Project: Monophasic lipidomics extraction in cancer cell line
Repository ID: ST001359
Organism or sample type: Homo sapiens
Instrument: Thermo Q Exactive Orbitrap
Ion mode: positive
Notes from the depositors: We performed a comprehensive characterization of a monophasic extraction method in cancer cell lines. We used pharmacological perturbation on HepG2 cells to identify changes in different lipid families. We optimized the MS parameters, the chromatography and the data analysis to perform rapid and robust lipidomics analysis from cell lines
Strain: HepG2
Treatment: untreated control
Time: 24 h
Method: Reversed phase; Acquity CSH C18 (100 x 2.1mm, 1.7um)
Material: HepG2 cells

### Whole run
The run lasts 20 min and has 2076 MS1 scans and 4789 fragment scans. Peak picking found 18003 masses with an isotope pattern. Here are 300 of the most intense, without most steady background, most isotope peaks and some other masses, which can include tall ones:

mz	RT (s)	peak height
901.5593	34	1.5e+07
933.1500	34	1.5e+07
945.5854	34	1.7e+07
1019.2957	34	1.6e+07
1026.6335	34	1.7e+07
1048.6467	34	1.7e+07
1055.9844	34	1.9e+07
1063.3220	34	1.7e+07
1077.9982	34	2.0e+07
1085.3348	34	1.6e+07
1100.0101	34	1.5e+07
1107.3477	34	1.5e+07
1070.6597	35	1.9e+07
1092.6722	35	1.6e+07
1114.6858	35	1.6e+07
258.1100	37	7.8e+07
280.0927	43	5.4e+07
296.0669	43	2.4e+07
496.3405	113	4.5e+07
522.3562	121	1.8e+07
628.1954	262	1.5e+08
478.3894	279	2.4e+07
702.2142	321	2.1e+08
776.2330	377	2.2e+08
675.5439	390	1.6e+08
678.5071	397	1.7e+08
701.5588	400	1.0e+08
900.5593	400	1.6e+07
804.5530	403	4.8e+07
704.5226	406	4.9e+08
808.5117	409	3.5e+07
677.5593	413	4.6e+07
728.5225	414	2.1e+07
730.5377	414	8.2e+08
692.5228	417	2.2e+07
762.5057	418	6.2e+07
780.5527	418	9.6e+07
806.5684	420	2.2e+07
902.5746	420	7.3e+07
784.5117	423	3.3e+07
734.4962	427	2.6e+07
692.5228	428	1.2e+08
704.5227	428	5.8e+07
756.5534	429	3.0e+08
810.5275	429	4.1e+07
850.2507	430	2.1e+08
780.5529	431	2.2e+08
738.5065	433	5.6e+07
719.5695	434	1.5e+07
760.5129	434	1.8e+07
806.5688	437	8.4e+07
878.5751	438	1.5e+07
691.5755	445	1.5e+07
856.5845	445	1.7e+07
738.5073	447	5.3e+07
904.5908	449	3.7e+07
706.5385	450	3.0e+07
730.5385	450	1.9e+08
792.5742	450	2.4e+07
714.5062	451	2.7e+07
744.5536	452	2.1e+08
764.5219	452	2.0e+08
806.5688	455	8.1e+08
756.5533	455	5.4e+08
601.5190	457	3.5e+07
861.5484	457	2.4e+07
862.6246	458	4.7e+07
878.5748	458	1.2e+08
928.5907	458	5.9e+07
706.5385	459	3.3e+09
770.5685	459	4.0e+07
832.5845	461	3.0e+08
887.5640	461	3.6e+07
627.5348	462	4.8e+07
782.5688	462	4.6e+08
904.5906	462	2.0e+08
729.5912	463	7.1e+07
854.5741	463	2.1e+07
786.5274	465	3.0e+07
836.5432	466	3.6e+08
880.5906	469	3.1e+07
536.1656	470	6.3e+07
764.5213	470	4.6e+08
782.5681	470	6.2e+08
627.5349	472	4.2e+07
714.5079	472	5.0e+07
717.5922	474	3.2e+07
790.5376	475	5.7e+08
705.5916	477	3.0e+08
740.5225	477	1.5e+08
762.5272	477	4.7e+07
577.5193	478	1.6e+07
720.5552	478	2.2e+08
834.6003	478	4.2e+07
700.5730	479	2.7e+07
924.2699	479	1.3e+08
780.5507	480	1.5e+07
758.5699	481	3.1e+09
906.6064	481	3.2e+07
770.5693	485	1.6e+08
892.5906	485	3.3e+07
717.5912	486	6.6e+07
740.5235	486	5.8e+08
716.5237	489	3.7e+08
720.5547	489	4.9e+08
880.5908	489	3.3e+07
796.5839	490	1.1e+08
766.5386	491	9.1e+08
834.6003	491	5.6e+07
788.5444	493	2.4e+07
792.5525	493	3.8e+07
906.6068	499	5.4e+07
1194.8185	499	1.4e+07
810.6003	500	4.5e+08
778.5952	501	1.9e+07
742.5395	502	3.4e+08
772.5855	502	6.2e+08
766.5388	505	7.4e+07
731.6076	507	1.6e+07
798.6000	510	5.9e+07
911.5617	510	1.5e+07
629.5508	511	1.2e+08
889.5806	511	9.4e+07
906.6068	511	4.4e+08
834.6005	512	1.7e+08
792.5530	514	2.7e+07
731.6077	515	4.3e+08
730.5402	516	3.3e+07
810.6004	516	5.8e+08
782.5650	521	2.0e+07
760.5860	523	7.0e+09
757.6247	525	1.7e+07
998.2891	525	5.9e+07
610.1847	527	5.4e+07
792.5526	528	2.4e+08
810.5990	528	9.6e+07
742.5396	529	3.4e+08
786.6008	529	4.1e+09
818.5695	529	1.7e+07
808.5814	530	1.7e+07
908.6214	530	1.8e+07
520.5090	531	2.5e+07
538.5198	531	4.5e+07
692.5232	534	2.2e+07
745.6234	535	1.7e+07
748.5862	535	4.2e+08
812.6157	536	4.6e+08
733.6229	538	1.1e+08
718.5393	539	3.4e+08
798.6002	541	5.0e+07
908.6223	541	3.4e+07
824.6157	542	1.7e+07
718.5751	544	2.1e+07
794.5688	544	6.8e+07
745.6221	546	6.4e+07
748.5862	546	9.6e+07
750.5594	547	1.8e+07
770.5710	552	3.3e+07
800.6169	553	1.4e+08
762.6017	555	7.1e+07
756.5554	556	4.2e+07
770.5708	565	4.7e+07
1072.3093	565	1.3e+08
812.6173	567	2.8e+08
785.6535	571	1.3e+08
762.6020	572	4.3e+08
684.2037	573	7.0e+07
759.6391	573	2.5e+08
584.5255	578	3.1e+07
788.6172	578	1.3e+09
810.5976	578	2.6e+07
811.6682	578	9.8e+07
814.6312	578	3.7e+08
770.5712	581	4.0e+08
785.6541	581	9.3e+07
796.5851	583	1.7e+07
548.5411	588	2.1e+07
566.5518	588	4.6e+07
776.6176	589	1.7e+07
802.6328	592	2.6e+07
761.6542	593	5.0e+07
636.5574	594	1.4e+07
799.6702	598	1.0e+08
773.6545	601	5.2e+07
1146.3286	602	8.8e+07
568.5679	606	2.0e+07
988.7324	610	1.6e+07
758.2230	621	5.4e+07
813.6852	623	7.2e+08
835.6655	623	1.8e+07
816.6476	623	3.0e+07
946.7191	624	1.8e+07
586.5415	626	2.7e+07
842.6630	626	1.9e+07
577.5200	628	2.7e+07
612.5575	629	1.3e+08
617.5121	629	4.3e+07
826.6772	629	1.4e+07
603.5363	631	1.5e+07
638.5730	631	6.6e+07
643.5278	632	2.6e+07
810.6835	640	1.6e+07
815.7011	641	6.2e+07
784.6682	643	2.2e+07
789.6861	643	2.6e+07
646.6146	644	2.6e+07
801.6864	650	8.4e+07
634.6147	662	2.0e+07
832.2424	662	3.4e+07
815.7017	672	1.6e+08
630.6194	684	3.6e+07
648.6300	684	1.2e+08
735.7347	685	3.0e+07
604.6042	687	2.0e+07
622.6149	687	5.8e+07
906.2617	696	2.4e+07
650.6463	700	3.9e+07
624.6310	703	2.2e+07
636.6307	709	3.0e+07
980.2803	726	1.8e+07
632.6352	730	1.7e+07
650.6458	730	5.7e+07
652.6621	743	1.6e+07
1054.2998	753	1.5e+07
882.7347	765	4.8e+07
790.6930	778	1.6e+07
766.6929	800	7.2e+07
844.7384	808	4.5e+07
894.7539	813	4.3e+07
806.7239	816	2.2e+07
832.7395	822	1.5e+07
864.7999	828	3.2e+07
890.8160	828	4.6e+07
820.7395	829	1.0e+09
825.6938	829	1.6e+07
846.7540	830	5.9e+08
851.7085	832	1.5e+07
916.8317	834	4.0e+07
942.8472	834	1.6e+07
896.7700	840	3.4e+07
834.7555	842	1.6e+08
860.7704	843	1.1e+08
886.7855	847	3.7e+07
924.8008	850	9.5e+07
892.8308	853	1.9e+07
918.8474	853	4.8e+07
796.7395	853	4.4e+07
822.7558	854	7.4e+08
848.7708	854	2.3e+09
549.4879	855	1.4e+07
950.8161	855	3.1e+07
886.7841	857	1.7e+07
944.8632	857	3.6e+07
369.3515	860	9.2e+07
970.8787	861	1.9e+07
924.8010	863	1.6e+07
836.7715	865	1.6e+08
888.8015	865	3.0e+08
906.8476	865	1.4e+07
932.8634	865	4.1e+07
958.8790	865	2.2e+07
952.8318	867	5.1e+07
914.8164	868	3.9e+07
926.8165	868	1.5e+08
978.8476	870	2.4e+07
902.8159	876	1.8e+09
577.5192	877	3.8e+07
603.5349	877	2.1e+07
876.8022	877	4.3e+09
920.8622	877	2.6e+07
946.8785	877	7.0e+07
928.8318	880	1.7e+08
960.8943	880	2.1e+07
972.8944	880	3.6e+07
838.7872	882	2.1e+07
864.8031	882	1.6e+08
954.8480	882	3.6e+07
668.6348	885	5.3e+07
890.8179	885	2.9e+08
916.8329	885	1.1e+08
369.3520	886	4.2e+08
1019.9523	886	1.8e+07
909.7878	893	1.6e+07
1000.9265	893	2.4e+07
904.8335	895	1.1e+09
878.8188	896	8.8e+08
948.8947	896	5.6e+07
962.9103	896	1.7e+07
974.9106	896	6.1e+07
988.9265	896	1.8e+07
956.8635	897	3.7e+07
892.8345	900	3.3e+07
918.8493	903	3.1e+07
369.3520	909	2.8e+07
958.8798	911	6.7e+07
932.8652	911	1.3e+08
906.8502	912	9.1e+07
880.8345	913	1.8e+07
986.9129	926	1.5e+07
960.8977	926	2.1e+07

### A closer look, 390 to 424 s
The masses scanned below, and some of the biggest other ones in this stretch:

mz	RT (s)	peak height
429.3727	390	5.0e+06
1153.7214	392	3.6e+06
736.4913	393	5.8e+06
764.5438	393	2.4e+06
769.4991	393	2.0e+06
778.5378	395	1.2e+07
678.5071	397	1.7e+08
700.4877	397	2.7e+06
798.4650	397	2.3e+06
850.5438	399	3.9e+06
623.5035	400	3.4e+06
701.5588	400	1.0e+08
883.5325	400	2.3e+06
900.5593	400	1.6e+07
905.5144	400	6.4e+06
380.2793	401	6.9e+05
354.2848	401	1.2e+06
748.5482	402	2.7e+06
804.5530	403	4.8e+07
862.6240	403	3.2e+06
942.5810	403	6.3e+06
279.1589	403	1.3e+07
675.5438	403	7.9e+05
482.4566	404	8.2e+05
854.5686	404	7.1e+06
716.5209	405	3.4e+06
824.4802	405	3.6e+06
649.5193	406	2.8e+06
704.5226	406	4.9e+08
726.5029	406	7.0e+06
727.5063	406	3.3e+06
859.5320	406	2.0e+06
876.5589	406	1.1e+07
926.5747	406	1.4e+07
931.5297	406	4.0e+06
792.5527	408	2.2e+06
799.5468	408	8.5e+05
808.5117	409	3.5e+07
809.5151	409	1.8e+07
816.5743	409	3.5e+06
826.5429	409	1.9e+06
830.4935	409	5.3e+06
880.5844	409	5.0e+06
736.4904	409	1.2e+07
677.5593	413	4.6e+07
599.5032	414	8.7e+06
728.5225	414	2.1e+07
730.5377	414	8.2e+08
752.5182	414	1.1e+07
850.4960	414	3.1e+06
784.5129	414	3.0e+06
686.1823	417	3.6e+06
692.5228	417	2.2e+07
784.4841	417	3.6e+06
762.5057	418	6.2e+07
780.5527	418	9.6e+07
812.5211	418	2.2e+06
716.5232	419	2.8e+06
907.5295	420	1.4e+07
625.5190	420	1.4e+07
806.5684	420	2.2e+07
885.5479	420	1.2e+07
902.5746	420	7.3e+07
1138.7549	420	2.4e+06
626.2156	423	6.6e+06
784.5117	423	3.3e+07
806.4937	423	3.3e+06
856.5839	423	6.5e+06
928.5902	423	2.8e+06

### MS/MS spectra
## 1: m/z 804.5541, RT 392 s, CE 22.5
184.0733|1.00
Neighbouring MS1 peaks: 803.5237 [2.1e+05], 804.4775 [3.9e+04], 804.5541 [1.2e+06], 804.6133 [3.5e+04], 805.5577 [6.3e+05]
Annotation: phosphatidylcholine; PC 38:7; C46H78NO8P; [M+H]+.

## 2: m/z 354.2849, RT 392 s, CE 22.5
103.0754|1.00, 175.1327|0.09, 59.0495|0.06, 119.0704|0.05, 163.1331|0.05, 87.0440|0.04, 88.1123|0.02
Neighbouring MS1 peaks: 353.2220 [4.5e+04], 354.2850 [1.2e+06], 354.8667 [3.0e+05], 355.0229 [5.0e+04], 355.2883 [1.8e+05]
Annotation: Fragment formulas: 175.1327 C9H19O3+, 103.0754 C5H11O2+. Ion C17H40NO6+, likely [M+NH4]+ of C17H36O6; structure open. Estimated probability 0.93.
Candidates for C17H36O6 [M+NH4]+, with the chance of each:
- CCCCOCCOCCOCOCCOCCOCCCC: 0.28
- other: 0.72

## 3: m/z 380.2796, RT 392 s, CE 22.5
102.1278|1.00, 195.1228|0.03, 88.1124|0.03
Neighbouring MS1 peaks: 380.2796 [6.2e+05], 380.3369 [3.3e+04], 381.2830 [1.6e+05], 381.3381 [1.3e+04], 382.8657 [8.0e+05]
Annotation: Best ion formula, uncertain: C22H38NO4+. A better scan would help confirm this. Estimated probability 0.80.

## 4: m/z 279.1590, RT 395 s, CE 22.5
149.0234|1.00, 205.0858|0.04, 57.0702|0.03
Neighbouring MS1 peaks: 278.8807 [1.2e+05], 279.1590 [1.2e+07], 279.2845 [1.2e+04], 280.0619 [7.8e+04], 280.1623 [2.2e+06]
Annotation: Ion C16H23O4+, likely [M+H]+ of C16H22O4; structure open. Estimated probability 0.76.
Candidates for C16H22O4 [M+H]+, with the chance of each:
- Dibutyl phthalate, CCCCOC(=O)c1ccccc1C(=O)OCCCC: 0.44
- Diisobutyl phthalate, CC(C)COC(=O)c1ccccc1C(=O)OCC(C)C: 0.07
- Butyl isobutyl phthalate, CCCCOC(=O)c1ccccc1C(=O)OCC(C)C: 0.06
- Octyl hydrogen phthalate, CCCCCCCCOC(=O)c1ccccc1C(=O)O: 0.05
- other: 0.38

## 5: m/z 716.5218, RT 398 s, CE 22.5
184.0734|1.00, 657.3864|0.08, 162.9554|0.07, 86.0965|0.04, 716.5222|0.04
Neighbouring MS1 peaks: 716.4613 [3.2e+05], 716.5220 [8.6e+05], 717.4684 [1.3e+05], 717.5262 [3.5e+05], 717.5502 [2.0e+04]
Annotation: Best ion formula, uncertain: C39H75NO8P+. Estimated probability 0.67.

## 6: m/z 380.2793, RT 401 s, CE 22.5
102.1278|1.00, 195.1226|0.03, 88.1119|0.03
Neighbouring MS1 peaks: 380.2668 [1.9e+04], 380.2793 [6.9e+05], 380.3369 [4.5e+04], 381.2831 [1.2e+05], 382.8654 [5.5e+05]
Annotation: Best ion formula, uncertain: C22H38NO4+. A better scan would help confirm this. Estimated probability 0.88.

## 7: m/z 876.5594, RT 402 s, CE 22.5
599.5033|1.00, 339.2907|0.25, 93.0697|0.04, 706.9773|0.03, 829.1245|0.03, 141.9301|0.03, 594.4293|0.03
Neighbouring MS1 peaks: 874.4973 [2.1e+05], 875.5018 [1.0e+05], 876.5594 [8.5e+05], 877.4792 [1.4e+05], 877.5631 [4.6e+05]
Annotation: Ion C45H83NO13P+, likely [M+NH4]+ of C45H79O13P; structure open. Estimated probability 0.72.

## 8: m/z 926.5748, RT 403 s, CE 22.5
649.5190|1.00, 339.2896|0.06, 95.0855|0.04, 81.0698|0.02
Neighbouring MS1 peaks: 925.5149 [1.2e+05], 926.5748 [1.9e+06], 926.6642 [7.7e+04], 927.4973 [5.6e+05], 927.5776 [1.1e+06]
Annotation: Level 3: PI 40:7 | C49H81O13P | [M+NH4]+. Only the total of carbons and double bonds is known.

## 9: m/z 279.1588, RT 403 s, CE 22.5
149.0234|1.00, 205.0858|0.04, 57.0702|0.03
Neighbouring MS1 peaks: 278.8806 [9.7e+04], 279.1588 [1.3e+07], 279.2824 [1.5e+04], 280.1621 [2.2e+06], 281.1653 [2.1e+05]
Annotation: Ion C16H23O4+, likely [M+H]+ of C16H22O4; structure open. Estimated probability 0.73.
Candidates for C16H22O4 [M+H]+, with the chance of each:
- Dibutyl phthalate, CCCCOC(=O)c1ccccc1C(=O)OCCCC: 0.44
- Diisobutyl phthalate, CC(C)COC(=O)c1ccccc1C(=O)OCC(C)C: 0.08
- Butyl isobutyl phthalate, CCCCOC(=O)c1ccccc1C(=O)OCC(C)C: 0.06
- Octyl hydrogen phthalate, CCCCCCCCOC(=O)c1ccccc1C(=O)O: 0.05
- other: 0.37

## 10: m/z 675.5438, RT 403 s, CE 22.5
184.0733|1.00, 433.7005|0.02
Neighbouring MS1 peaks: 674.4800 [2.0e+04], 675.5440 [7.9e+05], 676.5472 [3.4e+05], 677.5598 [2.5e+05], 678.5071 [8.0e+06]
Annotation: Likely the lipid SM 32:1;O2 (C37H75N2O6P, [M+H]+). Estimated probability 0.85.

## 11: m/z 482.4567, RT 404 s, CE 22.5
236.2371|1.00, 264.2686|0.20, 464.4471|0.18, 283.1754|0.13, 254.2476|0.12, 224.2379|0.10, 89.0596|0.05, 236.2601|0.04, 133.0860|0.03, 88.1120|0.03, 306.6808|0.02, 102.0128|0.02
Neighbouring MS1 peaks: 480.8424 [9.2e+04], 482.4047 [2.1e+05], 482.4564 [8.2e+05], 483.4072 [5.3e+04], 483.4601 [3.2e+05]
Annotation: Losses from the precursor: H2O to 464.4471. Fragments: 464.4471 C30H58NO2+, 264.2686 C18H34N+, 254.2476 C16H32NO+, 236.2371 C16H30N+. Tentatively the lipid Cer 30:1;O2 (C30H59NO3, [M+H]+). Estimated probability 0.63.

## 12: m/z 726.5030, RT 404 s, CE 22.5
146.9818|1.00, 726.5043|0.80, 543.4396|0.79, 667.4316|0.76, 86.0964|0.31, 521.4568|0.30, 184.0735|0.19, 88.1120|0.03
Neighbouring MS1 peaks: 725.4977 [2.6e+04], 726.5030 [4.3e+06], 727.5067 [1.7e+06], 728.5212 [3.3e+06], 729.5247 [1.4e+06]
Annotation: Losses from the precursor: C3H9N to 667.4316. Ion C38H74NNaO8P+, likely [M+Na]+ of C38H74NO8P; structure open. Estimated probability 0.86.

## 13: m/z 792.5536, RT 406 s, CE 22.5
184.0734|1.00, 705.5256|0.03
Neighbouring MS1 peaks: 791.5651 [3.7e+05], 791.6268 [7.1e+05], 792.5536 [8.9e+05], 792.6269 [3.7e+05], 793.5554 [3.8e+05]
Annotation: Best ion formula, uncertain: C45H79NO8P+. Estimated probability 0.88.

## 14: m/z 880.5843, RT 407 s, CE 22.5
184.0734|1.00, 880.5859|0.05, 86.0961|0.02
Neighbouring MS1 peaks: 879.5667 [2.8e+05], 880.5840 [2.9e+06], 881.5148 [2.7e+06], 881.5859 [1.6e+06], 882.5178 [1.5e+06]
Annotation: Best ion formula, uncertain: C52H83NO8P+. Estimated probability 0.82.

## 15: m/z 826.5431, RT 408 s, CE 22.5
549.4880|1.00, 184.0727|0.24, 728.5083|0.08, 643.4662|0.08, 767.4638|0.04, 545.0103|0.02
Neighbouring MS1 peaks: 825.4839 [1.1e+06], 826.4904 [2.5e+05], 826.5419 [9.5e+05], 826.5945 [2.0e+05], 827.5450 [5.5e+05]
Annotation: Assigned product ions: 728.5083 C36H75NO11P+, 549.4880 C35H65O4+, 184.0727 C5H15NO4P+. Best ion formula, uncertain: C41H81NO13P+. Estimated probability 0.87. Likely class: Glycerophospholipids.

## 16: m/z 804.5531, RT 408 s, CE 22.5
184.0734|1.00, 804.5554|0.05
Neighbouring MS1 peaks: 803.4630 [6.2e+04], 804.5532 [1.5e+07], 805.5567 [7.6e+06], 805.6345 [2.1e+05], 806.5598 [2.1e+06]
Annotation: [M+H]+ of PC 38:7, C46H78NO8P. Estimated probability 1.00.

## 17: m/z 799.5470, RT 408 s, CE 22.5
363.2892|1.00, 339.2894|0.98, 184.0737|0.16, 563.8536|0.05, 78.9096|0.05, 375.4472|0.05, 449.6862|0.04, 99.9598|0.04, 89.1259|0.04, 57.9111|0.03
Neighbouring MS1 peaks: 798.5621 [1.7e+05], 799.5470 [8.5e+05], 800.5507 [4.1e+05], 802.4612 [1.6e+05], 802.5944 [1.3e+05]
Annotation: Best ion formula, uncertain: C44H80O10P+. Another ion of the same compound would help confirm this. Estimated probability 0.60.

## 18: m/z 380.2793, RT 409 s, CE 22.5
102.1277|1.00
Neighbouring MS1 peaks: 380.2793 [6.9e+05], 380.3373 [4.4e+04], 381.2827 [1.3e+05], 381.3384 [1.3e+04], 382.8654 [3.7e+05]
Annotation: Best ion formula, uncertain: C22H38NO4+. A better scan would help confirm this. Estimated probability 0.88.

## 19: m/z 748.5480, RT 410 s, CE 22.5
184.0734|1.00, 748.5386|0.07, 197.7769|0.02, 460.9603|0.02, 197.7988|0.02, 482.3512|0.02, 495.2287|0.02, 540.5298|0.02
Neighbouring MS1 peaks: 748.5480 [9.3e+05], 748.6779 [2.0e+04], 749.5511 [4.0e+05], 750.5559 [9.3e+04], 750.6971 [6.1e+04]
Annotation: Ion C40H79NO9P+, likely [M+H]+ of C40H78NO9P; structure open. A better scan would help confirm this. Estimated probability 0.73.

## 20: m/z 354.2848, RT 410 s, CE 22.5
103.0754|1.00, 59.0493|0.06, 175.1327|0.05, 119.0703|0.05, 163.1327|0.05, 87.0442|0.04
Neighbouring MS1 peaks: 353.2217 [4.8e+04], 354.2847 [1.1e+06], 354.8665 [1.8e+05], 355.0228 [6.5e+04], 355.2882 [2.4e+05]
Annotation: Ion C17H40NO6+, likely [M+NH4]+ of C17H36O6; structure open. Estimated probability 0.94.
Candidates for C17H36O6 [M+NH4]+, with the chance of each:
- CCCCOCCOCCOCOCCOCCOCCCC: 0.28
- other: 0.72

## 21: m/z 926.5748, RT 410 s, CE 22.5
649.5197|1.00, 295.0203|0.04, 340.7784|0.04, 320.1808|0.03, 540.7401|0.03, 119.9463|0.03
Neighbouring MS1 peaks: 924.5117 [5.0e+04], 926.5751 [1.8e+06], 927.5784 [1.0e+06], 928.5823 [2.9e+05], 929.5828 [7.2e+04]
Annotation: PI 40:7, C49H81O13P, [M+NH4]+; phosphatidylinositol by its class-specific fragments. Sum composition; the individual chains are not resolved.

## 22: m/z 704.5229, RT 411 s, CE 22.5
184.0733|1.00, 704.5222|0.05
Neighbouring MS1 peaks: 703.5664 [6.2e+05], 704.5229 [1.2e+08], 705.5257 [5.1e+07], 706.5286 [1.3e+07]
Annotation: Elutes with scan 12, and together they fit one molecule, C38H74NO8P, as [M+Na]+ there and [M+H]+ here. So this ion is probably C38H75NO8P+.

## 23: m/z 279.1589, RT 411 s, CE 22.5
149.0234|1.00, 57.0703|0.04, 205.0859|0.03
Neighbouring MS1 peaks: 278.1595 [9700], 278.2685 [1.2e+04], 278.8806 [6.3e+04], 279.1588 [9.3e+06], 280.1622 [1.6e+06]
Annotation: The ion is C16H23O4+. Estimated probability 1.00.
Candidates for C16H22O4 [M+H]+, with the chance of each:
- Dibutyl phthalate, CCCCOC(=O)c1ccccc1C(=O)OCCCC: 0.44
- Diisobutyl phthalate, CC(C)COC(=O)c1ccccc1C(=O)OCC(C)C: 0.07
- Butyl isobutyl phthalate, CCCCOC(=O)c1ccccc1C(=O)OCC(C)C: 0.05
- Octyl hydrogen phthalate, CCCCCCCCOC(=O)c1ccccc1C(=O)O: 0.04
- other: 0.40

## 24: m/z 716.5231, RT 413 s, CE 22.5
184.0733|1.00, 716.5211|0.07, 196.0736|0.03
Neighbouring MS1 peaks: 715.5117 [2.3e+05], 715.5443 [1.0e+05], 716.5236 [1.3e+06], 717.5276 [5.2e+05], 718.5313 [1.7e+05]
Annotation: Best ion formula, uncertain: C39H75NO8P+. Estimated probability 0.89.

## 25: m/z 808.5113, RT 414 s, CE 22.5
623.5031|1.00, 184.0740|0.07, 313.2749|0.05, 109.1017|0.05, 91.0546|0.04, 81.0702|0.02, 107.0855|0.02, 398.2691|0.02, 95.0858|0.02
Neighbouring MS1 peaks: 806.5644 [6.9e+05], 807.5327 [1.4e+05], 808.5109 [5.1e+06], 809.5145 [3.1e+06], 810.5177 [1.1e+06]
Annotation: Assigned product ions: 313.2749 C19H37O3+, 109.1017 C8H13+, 91.0546 C7H7+. phosphatidylserine; PS 38:6; C44H74NO10P; [M+H]+.

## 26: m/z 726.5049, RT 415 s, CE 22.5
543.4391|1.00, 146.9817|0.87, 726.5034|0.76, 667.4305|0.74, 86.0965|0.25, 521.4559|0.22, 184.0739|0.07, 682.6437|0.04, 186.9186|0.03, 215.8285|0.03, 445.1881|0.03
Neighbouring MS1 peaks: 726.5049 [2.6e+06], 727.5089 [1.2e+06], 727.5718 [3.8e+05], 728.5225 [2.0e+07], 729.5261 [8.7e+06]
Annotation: Fragment formulas: 667.4305 C35H65NaO8P+, 146.9817 C2H5NaO4P+, 86.0965 C5H12N+. [M+Na]+ of PC 30:1, C38H74NO8P. Estimated probability 0.97.

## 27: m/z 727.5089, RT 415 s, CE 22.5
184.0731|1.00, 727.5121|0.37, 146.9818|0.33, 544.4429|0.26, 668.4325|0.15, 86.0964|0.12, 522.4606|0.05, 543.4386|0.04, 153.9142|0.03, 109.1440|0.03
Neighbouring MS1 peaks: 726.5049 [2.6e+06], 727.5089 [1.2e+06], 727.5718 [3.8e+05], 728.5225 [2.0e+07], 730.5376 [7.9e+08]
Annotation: Losses from the precursor: C3H9N to 668.4325. The ion is C38H74NNaO8P+. Estimated probability 0.96. Likely class: Glycerophospholipids. The selected precursor is its M+1 isotope peak.

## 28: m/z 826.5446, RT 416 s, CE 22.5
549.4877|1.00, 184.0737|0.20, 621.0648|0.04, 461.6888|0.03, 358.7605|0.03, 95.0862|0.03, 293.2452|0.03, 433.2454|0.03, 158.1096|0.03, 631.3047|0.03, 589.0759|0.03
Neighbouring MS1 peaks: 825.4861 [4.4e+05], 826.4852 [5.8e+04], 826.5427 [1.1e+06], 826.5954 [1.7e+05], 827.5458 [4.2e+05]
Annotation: Fragments are those of a phosphatidylinositol. Mass fits PI 32:1, C41H77O13P, as [M+NH4]+.

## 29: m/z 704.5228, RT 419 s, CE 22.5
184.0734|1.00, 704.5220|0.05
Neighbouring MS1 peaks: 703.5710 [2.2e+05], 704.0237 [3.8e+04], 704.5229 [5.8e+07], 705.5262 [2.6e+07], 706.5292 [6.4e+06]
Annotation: Comes out with scan 26, and the two masses fit one molecule, C38H74NO8P, as [M+Na]+ there and [M+H]+ here. The ion is then C38H75NO8P+.

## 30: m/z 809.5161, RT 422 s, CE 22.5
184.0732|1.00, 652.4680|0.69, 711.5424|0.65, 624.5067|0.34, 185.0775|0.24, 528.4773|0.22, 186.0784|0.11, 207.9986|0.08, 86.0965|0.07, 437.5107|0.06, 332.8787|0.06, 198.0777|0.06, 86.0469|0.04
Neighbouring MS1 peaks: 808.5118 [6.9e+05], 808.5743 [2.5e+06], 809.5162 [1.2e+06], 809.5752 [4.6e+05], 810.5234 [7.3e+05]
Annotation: Likely the lipid PS 38:6 (C44H74NO10P, [M+H]+). The selected precursor is its M+1 isotope peak. Estimated probability 0.85.

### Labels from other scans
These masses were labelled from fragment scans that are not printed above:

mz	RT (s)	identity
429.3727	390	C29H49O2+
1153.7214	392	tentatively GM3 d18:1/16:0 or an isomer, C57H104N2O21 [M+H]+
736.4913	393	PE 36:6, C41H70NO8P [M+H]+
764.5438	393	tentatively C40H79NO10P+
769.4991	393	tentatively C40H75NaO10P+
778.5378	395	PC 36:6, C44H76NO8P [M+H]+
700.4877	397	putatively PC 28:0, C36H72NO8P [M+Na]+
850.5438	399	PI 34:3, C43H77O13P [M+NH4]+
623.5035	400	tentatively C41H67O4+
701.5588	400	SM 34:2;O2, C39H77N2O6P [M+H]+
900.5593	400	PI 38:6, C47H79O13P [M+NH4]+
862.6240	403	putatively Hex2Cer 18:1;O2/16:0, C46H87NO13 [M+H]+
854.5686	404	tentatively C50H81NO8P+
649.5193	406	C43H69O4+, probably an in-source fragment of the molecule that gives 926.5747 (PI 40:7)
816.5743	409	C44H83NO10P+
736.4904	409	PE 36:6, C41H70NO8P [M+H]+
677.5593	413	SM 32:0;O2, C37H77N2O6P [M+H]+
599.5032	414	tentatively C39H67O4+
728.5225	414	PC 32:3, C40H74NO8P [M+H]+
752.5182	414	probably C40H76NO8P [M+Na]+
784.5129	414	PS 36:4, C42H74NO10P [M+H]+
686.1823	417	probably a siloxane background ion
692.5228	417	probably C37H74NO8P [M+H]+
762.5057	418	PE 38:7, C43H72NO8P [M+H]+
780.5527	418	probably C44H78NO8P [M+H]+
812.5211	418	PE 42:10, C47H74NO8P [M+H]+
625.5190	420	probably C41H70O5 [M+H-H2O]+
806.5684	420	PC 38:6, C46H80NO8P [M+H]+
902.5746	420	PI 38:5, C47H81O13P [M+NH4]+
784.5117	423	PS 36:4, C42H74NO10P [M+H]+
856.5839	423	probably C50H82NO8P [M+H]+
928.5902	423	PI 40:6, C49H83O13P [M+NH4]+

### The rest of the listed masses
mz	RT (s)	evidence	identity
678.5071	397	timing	probably [M+H]+ of the molecule that gives 700.4877 (putatively PC 28:0)
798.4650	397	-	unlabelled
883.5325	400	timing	probably [M+H]+ of the molecule that gives 900.5593 (PI 38:6)
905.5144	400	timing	probably [M+Na]+ of the molecule that gives 900.5593 (PI 38:6)
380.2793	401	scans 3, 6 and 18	tentatively C22H38NO4+
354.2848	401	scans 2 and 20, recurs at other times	probably C17H36O6 [M+NH4]+ (perhaps background, or a peak's tail)
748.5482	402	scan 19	probably C40H78NO9P [M+H]+
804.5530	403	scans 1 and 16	PC 38:7, C46H78NO8P [M+H]+
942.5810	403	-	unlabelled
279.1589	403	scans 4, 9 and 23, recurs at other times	probably C16H22O4 [M+H]+ (perhaps background, or a peak's tail)
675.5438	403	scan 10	likely SM 32:1;O2, C37H75N2O6P [M+H]+
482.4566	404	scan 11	tentatively Cer 30:1;O2, C30H59NO3 [M+H]+
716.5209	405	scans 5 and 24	tentatively C39H75NO8P+
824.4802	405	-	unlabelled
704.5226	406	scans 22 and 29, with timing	probably [M+H]+ of the molecule that gives 726.5029 (PC 30:1)
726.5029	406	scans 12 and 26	PC 30:1, C38H74NO8P [M+Na]+
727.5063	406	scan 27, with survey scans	probably an isotope peak of 726.5029
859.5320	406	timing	probably [M+H]+ of the molecule that gives 876.5589 (C45H79O13P)
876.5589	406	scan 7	probably C45H79O13P [M+NH4]+
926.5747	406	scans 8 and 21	PI 40:7, C49H81O13P [M+NH4]+
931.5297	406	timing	probably [M+Na]+ of the molecule that gives 926.5747 (PI 40:7)
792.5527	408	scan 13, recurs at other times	tentatively C45H79NO8P+ (perhaps background, or a peak's tail)
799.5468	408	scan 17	tentatively C44H80O10P+
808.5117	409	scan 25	PS 38:6, C44H74NO10P [M+H]+
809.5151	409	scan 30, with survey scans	probably an isotope peak of 808.5117
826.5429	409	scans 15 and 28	PI 32:1, C41H77O13P [M+NH4]+
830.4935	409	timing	probably [M+Na]+ of the molecule that gives 808.5117 (PS 38:6)
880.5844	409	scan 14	tentatively C52H83NO8P+
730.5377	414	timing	probably [M+H]+ of the molecule that gives 752.5182 (C40H76NO8P)
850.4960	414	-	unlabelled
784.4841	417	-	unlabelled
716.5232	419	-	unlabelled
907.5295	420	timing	probably [M+Na]+ of the molecule that gives 902.5746 (PI 38:5)
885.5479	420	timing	probably [M+H]+ of the molecule that gives 902.5746 (PI 38:5)
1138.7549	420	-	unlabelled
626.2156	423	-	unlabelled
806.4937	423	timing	probably [M+Na]+ of the molecule that gives 784.5117 (PS 36:4)

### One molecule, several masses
- At 397 s, 2 masses probably come from one molecule, putatively PC 28:0 (C36H72NO8P): 700.4877 [M+Na]+ and 678.5071 [M+H]+.
- At 400 s, 3 masses probably come from one molecule, PI 38:6 (C47H79O13P): 900.5593 [M+NH4]+, 883.5325 [M+H]+ and 905.5144 [M+Na]+.
- At 406 s, 3 masses probably come from one molecule, PI 40:7 (C49H81O13P): 926.5747 [M+NH4]+, 931.5297 [M+Na]+ and 649.5193 fragment.
- At 406 s, 2 masses probably come from one molecule, PC 30:1 (C38H74NO8P): 726.5029 [M+Na]+ and 704.5226 [M+H]+.
- At 406 s, 2 masses probably come from one molecule, C45H79O13P: 876.5589 [M+NH4]+ and 859.5320 [M+H]+.
- At 409 s, 2 masses probably come from one molecule, PS 38:6 (C44H74NO10P): 808.5117 [M+H]+ and 830.4935 [M+Na]+.
- At 414 s, 2 masses probably come from one molecule, C40H76NO8P: 752.5182 [M+Na]+ and 730.5377 [M+H]+.
- At 420 s, 3 masses probably come from one molecule, PI 38:5 (C47H81O13P): 902.5746 [M+NH4]+, 885.5479 [M+H]+ and 907.5295 [M+Na]+.
- At 423 s, 2 masses probably come from one molecule, PS 36:4 (C42H74NO10P): 784.5117 [M+H]+ and 806.4937 [M+Na]+.